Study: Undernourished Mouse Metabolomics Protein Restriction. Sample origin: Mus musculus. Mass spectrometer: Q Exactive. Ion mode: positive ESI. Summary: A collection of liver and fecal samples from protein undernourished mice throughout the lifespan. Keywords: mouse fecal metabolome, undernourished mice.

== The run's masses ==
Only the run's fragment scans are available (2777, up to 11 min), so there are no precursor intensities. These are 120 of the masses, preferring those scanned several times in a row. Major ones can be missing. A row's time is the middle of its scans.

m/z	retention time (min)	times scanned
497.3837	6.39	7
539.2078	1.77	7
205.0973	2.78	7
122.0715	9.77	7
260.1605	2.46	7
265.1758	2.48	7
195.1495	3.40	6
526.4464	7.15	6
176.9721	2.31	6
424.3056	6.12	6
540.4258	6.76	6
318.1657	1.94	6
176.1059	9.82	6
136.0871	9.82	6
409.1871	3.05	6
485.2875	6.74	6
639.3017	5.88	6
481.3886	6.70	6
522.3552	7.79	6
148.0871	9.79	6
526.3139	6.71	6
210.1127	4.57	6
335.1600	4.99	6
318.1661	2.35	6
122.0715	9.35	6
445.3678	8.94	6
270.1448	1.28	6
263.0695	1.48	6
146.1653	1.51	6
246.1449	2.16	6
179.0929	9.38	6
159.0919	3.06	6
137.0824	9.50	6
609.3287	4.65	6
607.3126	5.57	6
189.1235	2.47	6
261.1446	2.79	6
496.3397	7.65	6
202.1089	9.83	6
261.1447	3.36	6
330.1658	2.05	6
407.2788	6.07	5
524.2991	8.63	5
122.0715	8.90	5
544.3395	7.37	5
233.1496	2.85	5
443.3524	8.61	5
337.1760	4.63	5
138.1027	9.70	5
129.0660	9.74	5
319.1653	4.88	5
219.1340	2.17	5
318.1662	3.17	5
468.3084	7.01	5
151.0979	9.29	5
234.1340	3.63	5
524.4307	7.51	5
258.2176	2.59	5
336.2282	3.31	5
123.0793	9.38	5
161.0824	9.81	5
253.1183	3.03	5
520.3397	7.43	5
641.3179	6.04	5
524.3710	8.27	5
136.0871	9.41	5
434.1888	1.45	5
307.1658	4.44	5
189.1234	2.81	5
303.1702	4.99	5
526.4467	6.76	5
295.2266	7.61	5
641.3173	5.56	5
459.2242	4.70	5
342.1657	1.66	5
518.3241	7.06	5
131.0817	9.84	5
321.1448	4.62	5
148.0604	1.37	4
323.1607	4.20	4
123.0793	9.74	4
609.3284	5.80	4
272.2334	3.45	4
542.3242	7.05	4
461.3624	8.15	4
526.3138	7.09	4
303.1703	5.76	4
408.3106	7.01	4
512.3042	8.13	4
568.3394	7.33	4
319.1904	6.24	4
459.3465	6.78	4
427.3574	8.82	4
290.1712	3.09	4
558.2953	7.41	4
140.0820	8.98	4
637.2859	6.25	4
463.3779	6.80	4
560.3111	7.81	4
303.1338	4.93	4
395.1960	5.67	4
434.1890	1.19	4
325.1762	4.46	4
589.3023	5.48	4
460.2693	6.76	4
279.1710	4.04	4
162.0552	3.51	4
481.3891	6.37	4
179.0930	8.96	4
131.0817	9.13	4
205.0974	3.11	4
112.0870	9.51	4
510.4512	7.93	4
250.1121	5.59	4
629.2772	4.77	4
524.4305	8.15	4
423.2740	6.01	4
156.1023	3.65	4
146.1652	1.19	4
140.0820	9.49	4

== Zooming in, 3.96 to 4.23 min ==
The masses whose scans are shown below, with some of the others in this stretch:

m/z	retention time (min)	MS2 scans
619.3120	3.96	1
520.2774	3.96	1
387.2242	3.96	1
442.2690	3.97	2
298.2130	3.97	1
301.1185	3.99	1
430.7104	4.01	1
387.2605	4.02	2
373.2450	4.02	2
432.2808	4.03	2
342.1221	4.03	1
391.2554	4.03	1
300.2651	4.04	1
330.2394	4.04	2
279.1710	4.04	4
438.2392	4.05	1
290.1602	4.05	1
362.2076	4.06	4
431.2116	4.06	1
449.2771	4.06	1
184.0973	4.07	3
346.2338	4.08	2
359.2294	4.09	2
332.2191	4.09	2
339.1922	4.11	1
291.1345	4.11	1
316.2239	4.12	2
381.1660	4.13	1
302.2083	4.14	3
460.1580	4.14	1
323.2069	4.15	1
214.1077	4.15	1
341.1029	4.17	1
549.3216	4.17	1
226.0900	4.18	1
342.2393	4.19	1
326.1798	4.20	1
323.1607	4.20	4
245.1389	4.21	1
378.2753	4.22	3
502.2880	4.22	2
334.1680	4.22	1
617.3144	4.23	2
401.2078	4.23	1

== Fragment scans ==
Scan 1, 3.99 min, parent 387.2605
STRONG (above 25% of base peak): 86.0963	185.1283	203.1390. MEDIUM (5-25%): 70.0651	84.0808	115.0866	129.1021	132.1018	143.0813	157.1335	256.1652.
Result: Likely formula C18H34N4O5 ([M+H]+, ion C18H35N4O5+). Likely class: Polypeptides.
Structure candidates for C18H34N4O5 [M+H]+, most likely first:
CCC(C)C(N)C(=O)NC(C)C(=O)NC(C)C(=O)NC(C(=O)O)C(C)CC, p=5%
CC(C)CC(N)C(=O)NC(C)C(=O)NC(C)C(=O)NC(CC(C)C)C(=O)O (in silico), p=4%
CC(C)CC(NC(=O)C(C)NC(=O)C(CC(C)C)NC(=O)C(C)N)C(=O)O, p=4%
none of these, p=87%
Peak formulas, by exact mass:
70.0651 = C4H8N+
84.0808 = C5H10N+
86.0963 = C5H12N+
115.0866 = C5H11N2O+
129.1021 = C6H13N2O+
132.1018 = C6H14NO2+
143.0813 = C6H11N2O2+
157.1335 = C8H17N2O+
185.1283 = C9H17N2O2+
203.1390 = C9H19N2O3+
256.1652 = C12H22N3O3+

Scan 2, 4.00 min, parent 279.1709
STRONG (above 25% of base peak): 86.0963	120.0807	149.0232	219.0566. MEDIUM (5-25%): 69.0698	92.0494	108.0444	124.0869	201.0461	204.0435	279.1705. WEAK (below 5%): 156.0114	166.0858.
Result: Likely formula C15H22N2O3 ([M+H]+, ion C15H23N2O3+). Likely class: Carboxylic acids and derivatives.
Structure candidates for C15H22N2O3 [M+H]+, most likely first:
H-Leu-Phe-OH, CC(C)CC(N)C(=O)NC(Cc1ccccc1)C(=O)O, p=16%
H-Ile-Phe, CCC(C)C(N)C(=O)NC(Cc1ccccc1)C(=O)O, p=11%
none of these, p=73%
Peak formulas, by exact mass:
69.0698 = C5H9+
86.0963 = C5H12N+
92.0494 = C6H6N+
108.0444 = C6H6NO+
120.0807 = C8H10N+
149.0232 = C8H5O3+
166.0858 = C9H12NO2+
279.1705 = C15H23N2O3+ (precursor)

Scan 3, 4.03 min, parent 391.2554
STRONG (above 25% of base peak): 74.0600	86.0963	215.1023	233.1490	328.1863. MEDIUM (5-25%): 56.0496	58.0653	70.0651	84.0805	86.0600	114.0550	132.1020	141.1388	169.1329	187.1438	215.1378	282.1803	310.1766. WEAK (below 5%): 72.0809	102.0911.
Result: Ion formula probably C17H35N4O6+. Another ion of the same compound would help confirm this.
Peak formulas, by exact mass:
56.0496 = C3H6N+
58.0653 = C3H8N+
70.0651 = C4H8N+
72.0809 = C4H10N+
74.0600 = C3H8NO+
84.0805 = C5H10N+
86.0600 = C4H8NO+
86.0963 = C5H12N+
102.0911 = C5H12NO+
114.0550 = C5H8NO2+
132.1020 = C6H14NO2+
141.1388 = C8H17N2+
169.1329 = C9H17N2O+
187.1438 = C9H19N2O2+
215.1023 = C9H15N2O4+
233.1490 = C10H21N2O4+
282.1803 = C14H24N3O3+
310.1766 = C15H24N3O4+
328.1863 = C15H26N3O5+

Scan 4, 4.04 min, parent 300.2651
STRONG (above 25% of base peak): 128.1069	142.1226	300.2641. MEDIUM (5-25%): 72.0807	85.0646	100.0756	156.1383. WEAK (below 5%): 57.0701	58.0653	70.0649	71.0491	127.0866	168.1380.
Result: Composition C16H34N3O2+; not identified further.
Peak formulas, by exact mass:
57.0701 = C4H9+
58.0653 = C3H8N+
70.0649 = C4H8N+
71.0491 = C4H7O+
72.0807 = C4H10N+
85.0646 = C5H9O+
100.0756 = C5H10NO+
127.0866 = C6H11N2O+
128.1069 = C7H14NO+
142.1226 = C8H16NO+
156.1383 = C9H18NO+
168.1380 = C10H18NO+
300.2641 = C16H34N3O2+ (precursor)

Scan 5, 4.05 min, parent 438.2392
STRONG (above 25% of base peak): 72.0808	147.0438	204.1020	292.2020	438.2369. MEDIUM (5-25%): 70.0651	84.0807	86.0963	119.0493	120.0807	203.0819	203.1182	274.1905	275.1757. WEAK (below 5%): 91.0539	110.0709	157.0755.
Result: [M+H]+ of C25H31N3O4; best candidate, uncertain: Dicoumaroyl Spermidine, O=C(C=Cc1ccc(O)cc1)NCCCCNCCCNC(=O)C=Cc1ccc(O)cc1.
Structure candidates for C25H31N3O4 [M+H]+, most likely first:
Dicoumaroyl Spermidine, O=C(C=Cc1ccc(O)cc1)NCCCCNCCCNC(=O)C=Cc1ccc(O)cc1, p=52%
O=C1CC(c2ccc(O)cc2)NCCCN(C(=O)C=Cc2ccc(O)cc2)CCCCN1, p=9%
O=C1CC(c2ccc(O)cc2)NCCCCN(C(=O)C=Cc2ccc(O)cc2)CCCN1 (in silico), p=3%
none of these, p=36%
Peak formulas, by exact mass:
70.0651 = C4H8N+
72.0808 = C4H10N+
84.0807 = C5H10N+
86.0963 = C5H12N+
91.0539 = C7H7+
110.0709 = C5H8N3+
119.0493 = C8H7O+
120.0807 = C8H10N+
147.0438 = C9H7O2+
157.0755 = C10H9N2+
203.0819 = C11H11N2O2+
203.1182 = C12H15N2O+
204.1020 = C12H14NO2+
274.1905 = C16H24N3O+
275.1757 = C16H23N2O2+
292.2020 = C16H26N3O2+
438.2369 = C25H32N3O4+ (precursor)

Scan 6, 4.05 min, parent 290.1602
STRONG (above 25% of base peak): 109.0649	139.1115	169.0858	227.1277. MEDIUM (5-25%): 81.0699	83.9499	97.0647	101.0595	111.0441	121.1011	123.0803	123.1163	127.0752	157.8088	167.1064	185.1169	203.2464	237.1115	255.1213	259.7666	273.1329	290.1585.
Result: Composition C13H24NO6+; not identified further.
Peak formulas, by exact mass:
81.0699 = C6H9+
97.0647 = C6H9O+
101.0595 = C5H9O2+
109.0649 = C7H9O+
111.0441 = C6H7O2+
121.1011 = C9H13+
123.0803 = C8H11O+
123.1163 = C9H15+
127.0752 = C7H11O2+
139.1115 = C9H15O+
167.1064 = C10H15O2+
169.0858 = C9H13O3+
185.1169 = C10H17O3+
227.1277 = C12H19O4+ (CH5NO2 lost)
237.1115 = C13H17O4+ (2 H2O + NH3 lost)
273.1329 = C13H21O6+ (NH3 lost)
290.1585 = C13H24NO6+ (precursor)

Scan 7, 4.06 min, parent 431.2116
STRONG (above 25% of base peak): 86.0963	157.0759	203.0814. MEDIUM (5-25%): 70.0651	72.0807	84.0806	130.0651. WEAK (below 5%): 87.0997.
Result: By mass alone: 157.0759 C10H9N2+, 130.0651 C9H8N+, 86.0963 C5H12N+, 84.0806 C5H10N+, 72.0807 C4H10N+, 70.0651 C4H8N+. Tentative formulas, best first: C22H31N4O3S+, score 0.43. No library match.

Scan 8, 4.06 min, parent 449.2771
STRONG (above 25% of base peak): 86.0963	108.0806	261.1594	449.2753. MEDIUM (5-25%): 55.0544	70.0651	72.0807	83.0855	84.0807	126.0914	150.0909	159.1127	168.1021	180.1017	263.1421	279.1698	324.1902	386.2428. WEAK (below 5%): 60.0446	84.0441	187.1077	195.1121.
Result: By mass alone: 168.1021 C9H14NO2+, 159.1127 C7H15N2O2+, 126.0914 C7H12NO+, 108.0806 C7H10N+, 86.0963 C5H12N+, 84.0807 C5H10N+, 84.0441 C4H6NO+, 83.0855 C6H11+, 72.0807 C4H10N+, 70.0651 C4H8N+, 60.0446 C2H6NO+, 55.0544 C4H7+. Formula: undetermined. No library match.

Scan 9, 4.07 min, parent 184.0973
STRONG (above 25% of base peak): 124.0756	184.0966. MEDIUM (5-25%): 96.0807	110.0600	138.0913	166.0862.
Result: Likely formula C9H13NO3 ([M+H]+, ion C9H14NO3+).
Structure candidates for C9H13NO3 [M+H]+, most likely first:
CC1(C)OC(=O)C2C(=O)NCCC21, p=7%
O=C(O)CC12CCCN1C(=O)CC2 (in silico), p=4%
none of these, p=89%
Peak formulas, by exact mass:
96.0807 = C6H10N+ (C3H4O3 lost)
110.0600 = C6H8NO+ (C3H6O2 lost)
124.0756 = C7H10NO+ (C2H4O2 lost)
138.0913 = C8H12NO+ (CH2O2 lost)
166.0862 = C9H12NO2+ (H2O lost)
184.0966 = C9H14NO3+ (precursor)

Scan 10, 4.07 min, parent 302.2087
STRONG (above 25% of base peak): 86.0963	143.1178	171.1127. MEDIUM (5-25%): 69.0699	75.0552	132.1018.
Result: Likely formula C14H27N3O4 ([M+H]+, ion C14H28N3O4+).
Structure candidates for C14H27N3O4 [M+H]+, most likely first:
Gly-Ile-Ile, CCC(C)C(NC(=O)C(NC(=O)CN)C(C)CC)C(=O)O, p=17%
Gly-Leu-Ile, CCC(C)C(NC(=O)C(CC(C)C)NC(=O)CN)C(=O)O, p=5%
Gly-Ile-Leu, CCC(C)C(NC(=O)CN)C(=O)NC(CC(C)C)C(=O)O, p=4%
none of these, p=74%
Peak formulas, by exact mass:
69.0699 = C5H9+
75.0552 = C2H7N2O+
86.0963 = C5H12N+
132.1018 = C6H14NO2+
143.1178 = C7H15N2O+
171.1127 = C8H15N2O2+

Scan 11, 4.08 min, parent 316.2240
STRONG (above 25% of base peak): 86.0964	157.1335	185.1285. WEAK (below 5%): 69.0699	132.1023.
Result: Likely formula C15H29N3O4 ([M+H]+, ion C15H30N3O4+).
Structure candidates for C15H29N3O4 [M+H]+, most likely first:
Ala-Ile-Ile, CCC(C)C(NC(=O)C(NC(=O)C(C)N)C(C)CC)C(=O)O, p=8%
Ala-Ile-Leu, CCC(C)C(NC(=O)C(C)N)C(=O)NC(CC(C)C)C(=O)O, p=6%
Ala-Leu-Ile, CCC(C)C(NC(=O)C(CC(C)C)NC(=O)C(C)N)C(=O)O, p=5%
Ala-Leu-Leu, CC(C)CC(NC(=O)C(CC(C)C)NC(=O)C(C)N)C(=O)O, p=3%
none of these, p=78%
Peak formulas, by exact mass:
69.0699 = C5H9+
86.0964 = C5H12N+
132.1023 = C6H14NO2+
157.1335 = C8H17N2O+
185.1285 = C9H17N2O2+

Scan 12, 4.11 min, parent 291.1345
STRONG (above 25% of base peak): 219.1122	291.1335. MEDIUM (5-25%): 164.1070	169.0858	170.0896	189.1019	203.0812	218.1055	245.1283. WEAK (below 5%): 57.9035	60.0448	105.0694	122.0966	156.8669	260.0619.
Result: Formula only (level 4): C15H18N2O4, [M+H]+.
Peak formulas, by exact mass:
60.0448 = C2H6NO+
105.0694 = C8H9+
122.0966 = C8H12N+
164.1070 = C10H14NO+
169.0858 = C9H13O3+
189.1019 = C11H13N2O+
203.0812 = C11H11N2O2+ (C4H8O2 lost)
218.1055 = C12H14N2O2+•
219.1122 = C12H15N2O2+ (C3H4O2 lost)
245.1283 = C14H17N2O2+ (CH2O2 lost)
291.1335 = C15H19N2O4+ (precursor)

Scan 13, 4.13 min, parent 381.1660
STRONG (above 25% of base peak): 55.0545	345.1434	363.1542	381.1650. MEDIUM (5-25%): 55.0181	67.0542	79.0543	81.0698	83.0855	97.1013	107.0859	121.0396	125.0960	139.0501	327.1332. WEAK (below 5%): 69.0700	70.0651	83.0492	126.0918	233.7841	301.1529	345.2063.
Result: Ion formula probably C18H25N2O7+. A better scan would help confirm this.
Peak formulas, by exact mass:
55.0181 = C3H3O+
55.0545 = C4H7+
67.0542 = C5H7+
69.0700 = C5H9+
70.0651 = C4H8N+
79.0543 = C6H7+
81.0698 = C6H9+
83.0492 = C5H7O+
83.0855 = C6H11+
97.1013 = C7H13+
107.0859 = C8H11+
121.0396 = C6H5N2O+
125.0960 = C8H13O+
126.0918 = C7H12NO+
139.0501 = C6H7N2O2+
327.1332 = C18H19N2O4+ (3 H2O lost)
345.1434 = C18H21N2O5+ (2 H2O lost)
363.1542 = C18H23N2O6+ (H2O lost)
381.1650 = C18H25N2O7+ (precursor)

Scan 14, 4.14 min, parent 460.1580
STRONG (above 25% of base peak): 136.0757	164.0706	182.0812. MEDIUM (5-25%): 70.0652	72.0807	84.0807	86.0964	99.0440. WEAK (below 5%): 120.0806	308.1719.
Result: By mass alone: 136.0757 C8H10NO+, 99.0440 C5H7O2+, 86.0964 C5H12N+, 84.0807 C5H10N+, 72.0807 C4H10N+, 70.0652 C4H8N+. Tentative formulas, best first: C18H26N3O11+, score 0.11. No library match.

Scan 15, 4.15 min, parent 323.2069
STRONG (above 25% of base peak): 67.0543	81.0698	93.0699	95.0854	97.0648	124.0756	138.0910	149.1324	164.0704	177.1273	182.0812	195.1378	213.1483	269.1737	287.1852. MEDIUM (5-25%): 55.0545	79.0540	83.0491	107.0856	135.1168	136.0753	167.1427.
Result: A weak lead: MG 12:0;O3, C15H30O7, [M+H]+.
Peak formulas, by exact mass:
55.0545 = C4H7+
67.0543 = C5H7+
79.0540 = C6H7+
81.0698 = C6H9+
83.0491 = C5H7O+
93.0699 = C7H9+
95.0854 = C7H11+
97.0648 = C6H9O+
107.0856 = C8H11+
135.1168 = C10H15+
149.1324 = C11H17+
167.1427 = C11H19O+
177.1273 = C12H17O+
195.1378 = C12H19O2+
213.1483 = C12H21O3+
269.1737 = C15H25O4+ (3 H2O lost)
287.1852 = C15H27O5+ (2 H2O lost)

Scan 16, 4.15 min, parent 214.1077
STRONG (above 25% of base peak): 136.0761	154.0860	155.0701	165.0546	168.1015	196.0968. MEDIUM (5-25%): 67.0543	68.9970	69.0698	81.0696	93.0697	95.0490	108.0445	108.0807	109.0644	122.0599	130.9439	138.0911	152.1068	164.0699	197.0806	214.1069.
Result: Composition C10H16NO4+; not identified further.
Peak formulas, by exact mass:
67.0543 = C5H7+
68.9970 = C3HO2+
69.0698 = C5H9+
81.0696 = C6H9+
93.0697 = C7H9+
95.0490 = C6H7O+
108.0445 = C6H6NO+
108.0807 = C7H10N+
109.0644 = C7H9O+
122.0599 = C7H8NO+ (C3H8O3 lost)
136.0761 = C8H10NO+ (C2H6O3 lost)
138.0911 = C8H12NO+ (C2H4O3 lost)
152.1068 = C9H14NO+ (CH2O3 lost)
154.0860 = C8H12NO2+ (C2H4O2 lost)
155.0701 = C8H11O3+ (C2H5NO lost)
164.0699 = C9H10NO2+
165.0546 = C9H9O3+
168.1015 = C9H14NO2+ (CH2O2 lost)
196.0968 = C10H14NO3+ (H2O lost)
197.0806 = C10H13O4+ (NH3 lost)
214.1069 = C10H16NO4+ (precursor)

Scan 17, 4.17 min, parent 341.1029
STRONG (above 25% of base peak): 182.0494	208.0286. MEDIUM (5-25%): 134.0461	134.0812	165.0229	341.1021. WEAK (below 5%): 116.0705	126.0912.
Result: By mass alone: 134.0812 C5H12NO3+, 134.0461 C5H4N5+. Tentative formulas, best first: C12H17N6O4S+, score 0.41. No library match.

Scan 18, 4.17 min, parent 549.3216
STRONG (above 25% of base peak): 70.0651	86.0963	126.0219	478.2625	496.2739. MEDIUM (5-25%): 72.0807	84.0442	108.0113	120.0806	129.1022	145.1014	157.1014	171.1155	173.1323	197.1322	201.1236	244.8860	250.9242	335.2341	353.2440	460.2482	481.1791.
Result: By mass alone: 173.1323 C13H17+, 157.1014 C12H13+, 145.1014 C11H13+, 129.1022 C6H13N2O+, 120.0806 C8H10N+, 86.0963 C5H12N+, 84.0442 C4H6NO+, 72.0807 C4H10N+, 70.0651 C4H8N+. Tentative formulas, best first: C26H49N2O8S+, score 0.14. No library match.

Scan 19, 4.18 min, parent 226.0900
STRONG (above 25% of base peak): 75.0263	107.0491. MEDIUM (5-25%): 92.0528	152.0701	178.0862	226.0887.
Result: Likely formula C11H15NO2S ([M+H]+, ion C11H16NO2S+).
Structure candidates for C11H15NO2S [M+H]+, most likely first:
CSCCNC(=O)Cc1ccc(O)cc1 (in silico), p=22%
none of these, p=78%
Peak formulas, by exact mass:
75.0263 = C3H7S+
92.0528 = C3H10NS+
107.0491 = C7H7O+
152.0701 = C8H10NO2+ (C3H6S lost)
178.0862 = C10H12NO2+ (CH4S lost)
226.0887 = C11H16NO2S+ (precursor)

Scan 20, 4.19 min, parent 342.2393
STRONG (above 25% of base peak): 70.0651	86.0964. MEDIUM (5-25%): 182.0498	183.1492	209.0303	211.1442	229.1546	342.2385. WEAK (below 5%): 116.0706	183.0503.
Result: Putatively diprotin A (C17H31N3O4, [M+H]+): CCC(C)C(N)C(=O)N1CCCC1C(=O)NC(C(=O)O)C(C)CC Isomers are not excluded. (Organic acids and derivatives / Carboxylic acids and derivatives).
Peak formulas, by exact mass:
70.0651 = C4H8N+
86.0964 = C5H12N+
183.1492 = C10H19N2O+
211.1442 = C11H19N2O2+
229.1546 = C11H21N2O3+
342.2385 = C17H32N3O4+ (precursor)

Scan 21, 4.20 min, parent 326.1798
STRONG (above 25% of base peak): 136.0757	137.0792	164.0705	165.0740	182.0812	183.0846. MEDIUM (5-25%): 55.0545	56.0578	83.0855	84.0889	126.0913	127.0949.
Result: By mass alone: 136.0757 C8H10NO+, 126.0913 C7H12NO+, 83.0855 C6H11+, 55.0545 C4H7+. Formula: undetermined. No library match.

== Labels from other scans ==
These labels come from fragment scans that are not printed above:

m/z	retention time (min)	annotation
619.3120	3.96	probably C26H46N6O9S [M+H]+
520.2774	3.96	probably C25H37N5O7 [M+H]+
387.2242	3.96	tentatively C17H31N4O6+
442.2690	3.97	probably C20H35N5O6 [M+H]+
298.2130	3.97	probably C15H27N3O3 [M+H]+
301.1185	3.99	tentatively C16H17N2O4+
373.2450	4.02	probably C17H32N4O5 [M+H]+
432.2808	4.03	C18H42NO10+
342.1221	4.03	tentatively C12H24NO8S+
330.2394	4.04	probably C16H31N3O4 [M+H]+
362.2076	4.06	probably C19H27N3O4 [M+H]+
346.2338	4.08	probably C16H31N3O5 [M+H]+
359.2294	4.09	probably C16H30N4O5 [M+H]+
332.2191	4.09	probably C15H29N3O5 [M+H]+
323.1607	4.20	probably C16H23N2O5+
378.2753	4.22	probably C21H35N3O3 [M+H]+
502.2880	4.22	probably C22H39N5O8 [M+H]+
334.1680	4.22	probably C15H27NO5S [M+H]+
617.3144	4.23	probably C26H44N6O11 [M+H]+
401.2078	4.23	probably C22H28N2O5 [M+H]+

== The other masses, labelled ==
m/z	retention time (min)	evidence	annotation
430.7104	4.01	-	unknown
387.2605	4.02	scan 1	probably C18H34N4O5 [M+H]+
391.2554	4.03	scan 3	tentatively C17H35N4O6+
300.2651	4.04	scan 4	C16H34N3O2+
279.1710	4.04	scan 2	probably C15H22N2O3 [M+H]+
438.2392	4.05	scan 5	tentatively Dicoumaroyl Spermidine, C25H31N3O4 [M+H]+
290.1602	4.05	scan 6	C13H24NO6+
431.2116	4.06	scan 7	unknown
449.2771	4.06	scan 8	unknown
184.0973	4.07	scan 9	probably C9H13NO3 [M+H]+
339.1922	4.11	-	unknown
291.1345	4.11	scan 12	probably C15H18N2O4 [M+H]+
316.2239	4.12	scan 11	probably C15H29N3O4 [M+H]+
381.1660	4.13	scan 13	tentatively C18H25N2O7+
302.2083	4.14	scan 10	probably C14H27N3O4 [M+H]+
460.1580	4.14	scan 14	unknown
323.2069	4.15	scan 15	tentatively MG 12:0;O3, C15H30O7 [M+H]+
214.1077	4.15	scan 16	C10H16NO4+
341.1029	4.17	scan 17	unknown
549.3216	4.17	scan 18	unknown
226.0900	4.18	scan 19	probably C11H15NO2S [M+H]+
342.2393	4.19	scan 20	putatively diprotin A or an isomer, C17H31N3O4 [M+H]+
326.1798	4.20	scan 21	unknown
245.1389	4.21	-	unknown